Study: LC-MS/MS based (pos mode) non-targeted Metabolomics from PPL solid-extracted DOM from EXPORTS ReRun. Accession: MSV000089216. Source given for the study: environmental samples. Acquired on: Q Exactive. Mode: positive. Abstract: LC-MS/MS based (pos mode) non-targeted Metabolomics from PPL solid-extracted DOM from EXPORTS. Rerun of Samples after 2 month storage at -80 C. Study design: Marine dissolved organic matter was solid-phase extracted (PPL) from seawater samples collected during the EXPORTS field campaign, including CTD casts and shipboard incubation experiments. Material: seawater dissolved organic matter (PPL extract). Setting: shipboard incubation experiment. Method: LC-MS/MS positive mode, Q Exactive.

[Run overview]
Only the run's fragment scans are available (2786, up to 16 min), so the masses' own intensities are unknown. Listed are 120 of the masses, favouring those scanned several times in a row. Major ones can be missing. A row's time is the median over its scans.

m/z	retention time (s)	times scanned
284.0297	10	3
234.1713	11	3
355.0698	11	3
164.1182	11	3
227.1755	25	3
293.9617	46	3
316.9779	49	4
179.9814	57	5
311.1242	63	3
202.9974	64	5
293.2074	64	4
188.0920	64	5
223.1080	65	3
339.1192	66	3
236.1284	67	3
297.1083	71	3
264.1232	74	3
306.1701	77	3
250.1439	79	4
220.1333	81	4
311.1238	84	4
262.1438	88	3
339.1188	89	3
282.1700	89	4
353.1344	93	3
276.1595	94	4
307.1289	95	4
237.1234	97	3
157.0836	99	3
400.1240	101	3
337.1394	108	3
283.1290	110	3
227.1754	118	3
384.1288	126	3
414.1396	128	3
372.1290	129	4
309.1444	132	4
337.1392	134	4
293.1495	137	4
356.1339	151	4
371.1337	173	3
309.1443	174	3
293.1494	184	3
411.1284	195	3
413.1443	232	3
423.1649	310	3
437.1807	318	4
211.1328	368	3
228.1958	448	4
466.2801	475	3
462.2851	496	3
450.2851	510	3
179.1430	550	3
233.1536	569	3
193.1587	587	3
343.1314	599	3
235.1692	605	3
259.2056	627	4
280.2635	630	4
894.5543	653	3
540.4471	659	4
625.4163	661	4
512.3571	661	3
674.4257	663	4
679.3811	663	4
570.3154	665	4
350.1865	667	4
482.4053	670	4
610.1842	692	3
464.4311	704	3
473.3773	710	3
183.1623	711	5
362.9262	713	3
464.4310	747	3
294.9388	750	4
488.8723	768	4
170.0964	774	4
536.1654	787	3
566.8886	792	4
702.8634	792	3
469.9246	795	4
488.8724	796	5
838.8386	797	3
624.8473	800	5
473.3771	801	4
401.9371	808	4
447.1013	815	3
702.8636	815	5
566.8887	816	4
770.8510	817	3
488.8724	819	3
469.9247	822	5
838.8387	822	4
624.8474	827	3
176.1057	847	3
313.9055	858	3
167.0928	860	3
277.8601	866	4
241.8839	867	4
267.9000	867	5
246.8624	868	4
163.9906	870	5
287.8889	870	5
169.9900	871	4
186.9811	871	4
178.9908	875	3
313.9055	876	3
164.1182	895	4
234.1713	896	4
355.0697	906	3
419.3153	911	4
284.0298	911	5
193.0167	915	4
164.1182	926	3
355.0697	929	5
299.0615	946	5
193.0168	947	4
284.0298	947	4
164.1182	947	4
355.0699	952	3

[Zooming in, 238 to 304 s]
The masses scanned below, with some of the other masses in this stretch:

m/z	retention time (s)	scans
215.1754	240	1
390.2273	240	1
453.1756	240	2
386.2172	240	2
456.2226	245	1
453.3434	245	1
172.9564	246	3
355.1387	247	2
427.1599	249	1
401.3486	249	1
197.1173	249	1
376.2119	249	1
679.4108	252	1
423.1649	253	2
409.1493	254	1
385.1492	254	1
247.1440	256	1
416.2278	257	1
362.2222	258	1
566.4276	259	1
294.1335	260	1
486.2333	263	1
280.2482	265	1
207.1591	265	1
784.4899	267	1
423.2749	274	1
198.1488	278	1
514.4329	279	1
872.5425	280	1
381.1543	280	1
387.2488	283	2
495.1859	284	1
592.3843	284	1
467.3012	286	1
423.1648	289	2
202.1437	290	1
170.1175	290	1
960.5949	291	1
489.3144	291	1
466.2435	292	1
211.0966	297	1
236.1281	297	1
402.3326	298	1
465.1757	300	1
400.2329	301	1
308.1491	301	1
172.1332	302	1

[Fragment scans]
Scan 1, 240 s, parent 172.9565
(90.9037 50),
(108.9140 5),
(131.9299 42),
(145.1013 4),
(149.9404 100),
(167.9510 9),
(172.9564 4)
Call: Likely inorganic or metal-containing ion.

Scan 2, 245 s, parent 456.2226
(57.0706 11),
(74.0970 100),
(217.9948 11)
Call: Best ion formula, uncertain: C22H34NO9+. This ion alone may not settle the call.
Peak formulas, by exact mass:
74.0970 = C4H12N+
57.0706 = C4H9+

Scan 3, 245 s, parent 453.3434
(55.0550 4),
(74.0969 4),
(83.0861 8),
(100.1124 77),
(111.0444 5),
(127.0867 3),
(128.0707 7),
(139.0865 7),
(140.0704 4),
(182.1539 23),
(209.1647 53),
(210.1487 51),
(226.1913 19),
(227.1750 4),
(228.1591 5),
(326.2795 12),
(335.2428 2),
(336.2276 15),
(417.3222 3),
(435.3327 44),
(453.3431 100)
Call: The ion is C24H45N4O4+. Likely class: Lactams.
Peak formulas, by exact mass:
453.3431 = C24H45N4O4+ (precursor)
228.1591 = C12H22NO3+
227.1750 = C12H23N2O2+
226.1913 = C12H24N3O+
210.1487 = C12H20NO2+
209.1647 = C12H21N2O+
182.1539 = C11H20NO+
140.0704 = C7H10NO2+
139.0865 = C7H11N2O+
128.0707 = C6H10NO2+
111.0444 = C6H7O2+
100.1124 = C6H14N+
83.0861 = C6H11+
74.0969 = C4H12N+
55.0550 = C4H7+

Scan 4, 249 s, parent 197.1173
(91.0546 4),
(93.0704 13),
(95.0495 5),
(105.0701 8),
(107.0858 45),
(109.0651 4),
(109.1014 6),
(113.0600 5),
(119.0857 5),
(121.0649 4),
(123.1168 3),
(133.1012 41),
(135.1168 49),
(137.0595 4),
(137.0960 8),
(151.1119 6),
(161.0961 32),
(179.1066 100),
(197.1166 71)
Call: C11H16O3, seen as [M+H]+. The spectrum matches Loliolide, CC1(C)CC(O)CC2(C)OC(=O)C=C12 (MSI level 2). (Benzofurans).
Peak formulas, by exact mass:
197.1166 = C11H17O3+ (precursor)
179.1066 = C11H15O2+ (loss of H2O)
161.0961 = C11H13O+ (loss of 2 H2O)
151.1119 = C10H15O+ (loss of CH2O2)
137.0960 = C9H13O+ (loss of C2H4O2)
137.0595 = C8H9O2+ (loss of C3H8O)
135.1168 = C10H15+ (loss of CH2O3)
133.1012 = C10H13+ (loss of CH2O2 + H2O)
123.1168 = C9H15+ (loss of C2H2O3)
121.0649 = C8H9O+ (loss of C3H8O2)
119.0857 = C9H11+ (loss of C2H6O3)
113.0600 = C6H9O2+ (loss of C5H8O)
109.1014 = C8H13+ (loss of C3H4O3)
109.0651 = C7H9O+ (loss of C4H8O2)
107.0858 = C8H11+ (loss of C3H6O3)
105.0701 = C8H9+ (loss of C3H8O3)
95.0495 = C6H7O+
93.0704 = C7H9+
91.0546 = C7H7+

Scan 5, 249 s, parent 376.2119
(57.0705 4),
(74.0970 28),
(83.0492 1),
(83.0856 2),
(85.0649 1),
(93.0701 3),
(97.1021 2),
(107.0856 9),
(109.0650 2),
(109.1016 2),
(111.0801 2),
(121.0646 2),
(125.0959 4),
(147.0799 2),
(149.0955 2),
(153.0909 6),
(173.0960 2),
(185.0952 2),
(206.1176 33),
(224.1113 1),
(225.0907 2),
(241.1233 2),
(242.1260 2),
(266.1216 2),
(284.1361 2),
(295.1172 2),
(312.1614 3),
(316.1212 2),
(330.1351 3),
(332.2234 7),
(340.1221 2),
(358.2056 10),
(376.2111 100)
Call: The ion is C21H30NO5+.
Peak formulas, by exact mass:
376.2111 = C21H30NO5+ (precursor)
332.2234 = C20H30NO3+ (loss of CO2)
241.1233 = C16H17O2+
206.1176 = C12H16NO2+
173.0960 = C12H13O+
153.0909 = C9H13O2+
149.0955 = C10H13O+
147.0799 = C10H11O+
125.0959 = C8H13O+
121.0646 = C8H9O+
111.0801 = C7H11O+
109.1016 = C8H13+
109.0650 = C7H9O+
107.0856 = C8H11+
97.1021 = C7H13+
93.0701 = C7H9+
85.0649 = C5H9O+
83.0856 = C6H11+
83.0492 = C5H7O+
74.0970 = C4H12N+
57.0705 = C4H9+

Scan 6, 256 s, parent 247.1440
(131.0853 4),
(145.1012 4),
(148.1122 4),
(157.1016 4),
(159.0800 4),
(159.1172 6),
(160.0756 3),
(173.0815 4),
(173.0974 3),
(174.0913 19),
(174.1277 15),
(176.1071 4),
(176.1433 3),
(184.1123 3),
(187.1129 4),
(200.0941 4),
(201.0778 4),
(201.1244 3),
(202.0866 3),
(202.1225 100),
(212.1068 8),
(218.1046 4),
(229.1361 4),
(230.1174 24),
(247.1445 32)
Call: The ion is C14H19N2O2+.
Peak formulas, by exact mass:
247.1445 = C14H19N2O2+ (precursor)
230.1174 = C14H16NO2+ (loss of NH3)
212.1068 = C14H14NO+ (loss of H2O + NH3)
202.1225 = C13H16NO+ (loss of CH3NO)
187.1129 = C13H15O+ (loss of CH4N2O)
174.1277 = C12H16N+ (loss of C2H3NO2)
174.0913 = C11H12NO+ (loss of C3H7NO)
159.1172 = C12H15+ (loss of C2H4N2O2)
159.0800 = C11H11O+ (loss of C3H8N2O)

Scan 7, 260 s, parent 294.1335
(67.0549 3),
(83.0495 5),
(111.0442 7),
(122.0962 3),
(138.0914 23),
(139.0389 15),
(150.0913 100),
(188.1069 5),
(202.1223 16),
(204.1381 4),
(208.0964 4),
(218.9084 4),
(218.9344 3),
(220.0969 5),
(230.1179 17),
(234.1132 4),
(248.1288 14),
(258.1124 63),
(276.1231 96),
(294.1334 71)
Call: Likely formula C15H19NO5 ([M+H]+, ion C15H20NO5+).
Peak formulas, by exact mass:
294.1334 = C15H20NO5+ (precursor)
276.1231 = C15H18NO4+ (loss of H2O)
258.1124 = C15H16NO3+ (loss of 2 H2O)
248.1288 = C14H18NO3+ (loss of CH2O2)
230.1179 = C14H16NO2+ (loss of CH2O2 + H2O)
220.0969 = C12H14NO3+ (loss of C3H6O2)
202.1223 = C13H16NO+ (loss of C2H4O4)
188.1069 = C12H14NO+
150.0913 = C9H12NO+
139.0389 = C7H7O3+
138.0914 = C8H12NO+
111.0442 = C6H7O2+
83.0495 = C5H7O+

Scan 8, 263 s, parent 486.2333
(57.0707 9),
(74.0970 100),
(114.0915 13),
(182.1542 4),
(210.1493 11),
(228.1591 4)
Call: Best ion formula, uncertain: C23H36NO10+. The call may need more than this one scan.
Peak formulas, by exact mass:
228.1591 = C12H22NO3+
210.1493 = C12H20NO2+
182.1542 = C11H20NO+
57.0707 = C4H9+

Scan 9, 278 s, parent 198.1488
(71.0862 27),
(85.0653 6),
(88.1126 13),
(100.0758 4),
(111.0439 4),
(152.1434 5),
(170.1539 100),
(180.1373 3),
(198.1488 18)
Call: The ion is C11H20NO2+.
Peak formulas, by exact mass:
198.1488 = C11H20NO2+ (precursor)
170.1539 = C10H20NO+ (loss of CO)
152.1434 = C10H18N+ (loss of CH2O2)
88.1126 = C5H14N+
85.0653 = C5H9O+
71.0862 = C5H11+

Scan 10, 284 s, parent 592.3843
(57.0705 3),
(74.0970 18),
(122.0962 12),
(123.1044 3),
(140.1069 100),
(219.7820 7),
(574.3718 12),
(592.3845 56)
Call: The ion is C33H54NO8+.
Peak formulas, by exact mass:
592.3845 = C33H54NO8+ (precursor)
140.1069 = C8H14NO+
122.0962 = C8H12N+
74.0970 = C4H12N+

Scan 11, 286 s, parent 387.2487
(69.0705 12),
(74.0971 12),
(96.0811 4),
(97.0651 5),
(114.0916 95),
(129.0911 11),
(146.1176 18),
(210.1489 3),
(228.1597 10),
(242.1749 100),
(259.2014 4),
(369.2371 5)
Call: Likely formula C19H34N2O6 ([M+H]+, ion C19H35N2O6+).
Peak formulas, by exact mass:
259.2014 = C13H27N2O3+
242.1749 = C13H24NO3+
228.1597 = C12H22NO3+
146.1176 = C7H16NO2+
129.0911 = C7H13O2+
114.0916 = C6H12NO+
97.0651 = C6H9O+
74.0971 = C4H12N+
69.0705 = C5H9+
Chance of each structure for C19H34N2O6 [M+H]+:
COC(=O)CCCCCNC(=O)CCCCCNC(=O)CCCCC(=O)O (in silico) 0.16
something else 0.84

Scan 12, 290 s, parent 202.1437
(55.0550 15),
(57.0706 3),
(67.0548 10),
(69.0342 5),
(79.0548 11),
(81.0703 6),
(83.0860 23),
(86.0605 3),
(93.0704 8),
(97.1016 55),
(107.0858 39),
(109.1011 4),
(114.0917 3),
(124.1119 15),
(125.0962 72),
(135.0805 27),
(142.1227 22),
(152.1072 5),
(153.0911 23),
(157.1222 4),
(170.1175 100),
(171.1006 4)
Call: Likely formula C10H19NO3 ([M+H]+, ion C10H20NO3+). Likely class: Fatty Acyls.
Peak formulas, by exact mass:
170.1175 = C9H16NO2+ (loss of CH4O)
153.0911 = C9H13O2+
152.1072 = C9H14NO+
142.1227 = C8H16NO+ (loss of C2H4O2)
135.0805 = C9H11O+
125.0962 = C8H13O+ (loss of C2H7NO2)
124.1119 = C8H14N+ (loss of C2H6O3)
107.0858 = C8H11+
97.1016 = C7H13+
93.0704 = C7H9+
83.0860 = C6H11+
81.0703 = C6H9+
79.0548 = C6H7+
69.0342 = C4H5O+
67.0548 = C5H7+
55.0550 = C4H7+
Chance of each structure for C10H19NO3 [M+H]+:
methyl 9-amino-9-oxononanoate, COC(=O)CCCCCCCC(N)=O 0.42
10-amino-10-oxodecanoic acid, NC(=O)CCCCCCCCC(=O)O 0.03
8-amino-3,6-dimethyl-8-oxooctanoic acid, CC(CCC(C)CC(=O)O)CC(N)=O 0.03
something else 0.52

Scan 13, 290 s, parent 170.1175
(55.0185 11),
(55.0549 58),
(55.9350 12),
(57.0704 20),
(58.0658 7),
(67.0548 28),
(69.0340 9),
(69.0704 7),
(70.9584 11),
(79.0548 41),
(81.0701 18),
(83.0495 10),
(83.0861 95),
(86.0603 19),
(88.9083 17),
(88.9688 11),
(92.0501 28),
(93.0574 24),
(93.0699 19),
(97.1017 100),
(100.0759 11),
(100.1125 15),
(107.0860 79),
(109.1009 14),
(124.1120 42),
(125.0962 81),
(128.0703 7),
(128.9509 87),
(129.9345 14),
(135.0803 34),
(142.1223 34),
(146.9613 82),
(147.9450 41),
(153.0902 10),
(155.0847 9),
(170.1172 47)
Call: The ion is C9H16NO2+. May be an in-source fragment.
Peak formulas, by exact mass:
170.1172 = C9H16NO2+ (precursor)
142.1223 = C8H16NO+ (loss of CO)
135.0803 = C9H11O+ (loss of H2O + NH3)
128.0703 = C6H10NO2+ (loss of C3H6)
125.0962 = C8H13O+ (loss of CH3NO)
124.1120 = C8H14N+ (loss of CH2O2)
109.1009 = C8H13+ (loss of CH3NO2)
107.0860 = C8H11+ (loss of CH5NO2)
100.1125 = C6H14N+ (loss of C3H2O2)
100.0759 = C5H10NO+ (loss of C4H6O)
97.1017 = C7H13+ (loss of C2H3NO2)
93.0699 = C7H9+ (loss of C2H7NO2)
93.0574 = C6H7N+•
92.0501 = C6H6N+
86.0603 = C4H8NO+ (loss of C5H8O)
83.0861 = C6H11+ (loss of C3H5NO2)
83.0495 = C5H7O+ (loss of C4H9NO)
81.0701 = C6H9+ (loss of C3H7NO2)
79.0548 = C6H7+ (loss of C3H9NO2)
69.0704 = C5H9+
69.0340 = C4H5O+
67.0548 = C5H7+
58.0658 = C3H8N+
57.0704 = C4H9+
55.0549 = C4H7+
55.0185 = C3H3O+

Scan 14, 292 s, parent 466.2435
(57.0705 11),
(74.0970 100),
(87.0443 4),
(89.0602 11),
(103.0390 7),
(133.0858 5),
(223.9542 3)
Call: Formula candidates: C24H36NO8+, score 0.79. Assuming C24H36NO8+: peaks explained: 133.0858 C6H13O3+, 103.0390 C4H7O3+, 89.0602 C4H9O2+, 87.0443 C4H7O2+, 57.0705 C4H9+. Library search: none.

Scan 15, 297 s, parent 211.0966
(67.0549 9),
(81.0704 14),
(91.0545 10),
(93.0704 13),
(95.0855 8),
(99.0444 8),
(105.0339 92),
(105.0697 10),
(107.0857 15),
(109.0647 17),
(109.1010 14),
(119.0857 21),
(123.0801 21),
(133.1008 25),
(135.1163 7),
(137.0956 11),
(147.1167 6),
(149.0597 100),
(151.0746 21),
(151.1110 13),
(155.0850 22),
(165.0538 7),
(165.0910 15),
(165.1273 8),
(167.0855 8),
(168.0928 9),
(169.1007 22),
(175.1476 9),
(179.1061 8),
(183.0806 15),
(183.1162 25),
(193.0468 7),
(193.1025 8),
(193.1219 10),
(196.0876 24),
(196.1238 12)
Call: The ion is C11H15O4+.
Peak formulas, by exact mass:
165.0910 = C10H13O2+ (loss of CH2O2)
149.0597 = C9H9O2+ (loss of C2H6O2)
137.0956 = C9H13O+ (loss of C2H2O3)
133.1008 = C10H13+ (loss of CH2O4)
123.0801 = C8H11O+ (loss of C3H4O3)
119.0857 = C9H11+ (loss of C2H4O4)
109.1010 = C8H13+
109.0647 = C7H9O+
107.0857 = C8H11+
105.0697 = C8H9+
105.0339 = C7H5O+
99.0444 = C5H7O2+
95.0855 = C7H11+
93.0704 = C7H9+
91.0545 = C7H7+
81.0704 = C6H9+
67.0549 = C5H7+
Chance of each structure for C11H14O4 [M+H]+:
2-(2-Hydroxyethoxy)ethyl benzoate, O=C(OCCOCCO)c1ccccc1 0.18
something else 0.82

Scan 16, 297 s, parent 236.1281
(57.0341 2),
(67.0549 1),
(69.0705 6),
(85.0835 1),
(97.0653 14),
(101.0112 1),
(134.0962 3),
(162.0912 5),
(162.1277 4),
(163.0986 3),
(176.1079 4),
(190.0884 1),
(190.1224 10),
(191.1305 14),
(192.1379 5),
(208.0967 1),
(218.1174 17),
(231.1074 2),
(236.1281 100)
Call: The ion is C13H18NO3+.
Peak formulas, by exact mass:
236.1281 = C13H18NO3+ (precursor)
218.1174 = C13H16NO2+ (loss of H2O)
208.0967 = C11H14NO3+ (loss of C2H4)
192.1379 = C12H18NO+ (loss of CO2)
191.1305 = C12H17NO+•
190.1224 = C12H16NO+ (loss of CH2O2)
176.1079 = C11H14NO+ (loss of C2H4O2)
163.0986 = C10H13NO+•
162.1277 = C11H16N+ (loss of C2H2O3)
162.0912 = C10H12NO+ (loss of C3H6O2)
134.0962 = C9H12N+
97.0653 = C6H9O+
69.0705 = C5H9+
67.0549 = C5H7+
57.0341 = C3H5O+

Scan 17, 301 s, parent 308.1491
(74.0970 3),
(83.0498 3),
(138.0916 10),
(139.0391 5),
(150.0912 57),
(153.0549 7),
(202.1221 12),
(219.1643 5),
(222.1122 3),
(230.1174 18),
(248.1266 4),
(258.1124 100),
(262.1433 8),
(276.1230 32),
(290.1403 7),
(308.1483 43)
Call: Likely formula C16H21NO5 ([M+H]+, ion C16H22NO5+).
Peak formulas, by exact mass:
308.1483 = C16H22NO5+ (precursor)
290.1403 = C16H20NO4+ (loss of H2O)
276.1230 = C15H18NO4+ (loss of CH4O)
258.1124 = C15H16NO3+
230.1174 = C14H16NO2+ (loss of C2H6O3)
153.0549 = C8H9O3+
150.0912 = C9H12NO+
139.0391 = C7H7O3+
138.0916 = C8H12NO+

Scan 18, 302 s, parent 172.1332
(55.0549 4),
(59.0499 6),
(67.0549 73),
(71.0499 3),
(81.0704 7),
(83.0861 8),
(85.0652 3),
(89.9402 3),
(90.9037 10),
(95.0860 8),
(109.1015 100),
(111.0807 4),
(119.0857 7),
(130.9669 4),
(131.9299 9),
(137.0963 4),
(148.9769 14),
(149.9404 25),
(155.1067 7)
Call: Likely formula C9H14O2 ([M+NH4]+, ion C9H18NO2+).
Peak formulas, by exact mass:
155.1067 = C9H15O2+ (loss of NH3)
137.0963 = C9H13O+ (loss of H2O + NH3)
119.0857 = C9H11+ (loss of 2 H2O + NH3)
111.0807 = C7H11O+ (loss of C2H7NO)
109.1015 = C8H13+ (loss of CH5NO2)
95.0860 = C7H11+ (loss of C2H7NO2)
83.0861 = C6H11+ (loss of C3H7NO2)
81.0704 = C6H9+ (loss of C3H9NO2)
67.0549 = C5H7+
59.0499 = C3H7O+

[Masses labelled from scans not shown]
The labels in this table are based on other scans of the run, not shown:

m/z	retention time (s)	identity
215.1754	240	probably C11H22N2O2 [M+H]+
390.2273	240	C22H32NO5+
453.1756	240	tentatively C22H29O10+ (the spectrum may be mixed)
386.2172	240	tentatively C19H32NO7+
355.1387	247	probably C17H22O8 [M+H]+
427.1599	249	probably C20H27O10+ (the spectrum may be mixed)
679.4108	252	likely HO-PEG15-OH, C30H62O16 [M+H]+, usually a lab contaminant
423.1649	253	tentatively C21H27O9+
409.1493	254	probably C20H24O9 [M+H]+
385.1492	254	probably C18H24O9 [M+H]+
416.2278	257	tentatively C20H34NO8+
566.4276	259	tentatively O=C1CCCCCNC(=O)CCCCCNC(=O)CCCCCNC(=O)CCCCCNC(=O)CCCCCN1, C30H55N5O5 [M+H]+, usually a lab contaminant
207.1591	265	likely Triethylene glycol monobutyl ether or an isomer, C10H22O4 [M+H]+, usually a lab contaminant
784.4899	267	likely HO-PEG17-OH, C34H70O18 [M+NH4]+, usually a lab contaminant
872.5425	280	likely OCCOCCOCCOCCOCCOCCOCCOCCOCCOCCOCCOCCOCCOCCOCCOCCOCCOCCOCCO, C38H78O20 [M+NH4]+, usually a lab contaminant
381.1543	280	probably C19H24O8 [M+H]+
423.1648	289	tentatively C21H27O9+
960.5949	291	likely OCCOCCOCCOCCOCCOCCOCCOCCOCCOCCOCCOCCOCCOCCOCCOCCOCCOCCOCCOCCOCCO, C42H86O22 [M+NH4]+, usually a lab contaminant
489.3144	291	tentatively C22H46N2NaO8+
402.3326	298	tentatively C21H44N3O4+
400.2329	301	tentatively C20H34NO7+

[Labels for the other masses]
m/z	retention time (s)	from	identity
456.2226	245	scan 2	tentatively C22H34NO9+
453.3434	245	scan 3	C24H45N4O4+
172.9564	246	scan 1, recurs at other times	probably an inorganic or metal-containing ion (perhaps background, or a peak's tail)
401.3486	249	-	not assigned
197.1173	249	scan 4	putatively Loliolide, C11H16O3 [M+H]+
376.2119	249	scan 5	C21H30NO5+
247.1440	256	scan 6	C14H19N2O2+
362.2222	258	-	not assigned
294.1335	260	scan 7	probably C15H19NO5 [M+H]+
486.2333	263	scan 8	tentatively C23H36NO10+
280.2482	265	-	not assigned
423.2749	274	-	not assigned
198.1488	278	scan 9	C11H20NO2+
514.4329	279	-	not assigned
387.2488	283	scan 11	probably C19H34N2O6 [M+H]+
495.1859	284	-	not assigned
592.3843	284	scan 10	C33H54NO8+
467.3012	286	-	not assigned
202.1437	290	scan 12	probably C10H19NO3 [M+H]+
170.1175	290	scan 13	C9H16NO2+
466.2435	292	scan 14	not assigned
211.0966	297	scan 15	C11H15O4+
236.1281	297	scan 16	C13H18NO3+
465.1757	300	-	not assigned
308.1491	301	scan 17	probably C16H21NO5 [M+H]+
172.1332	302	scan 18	probably C9H14O2 [M+NH4]+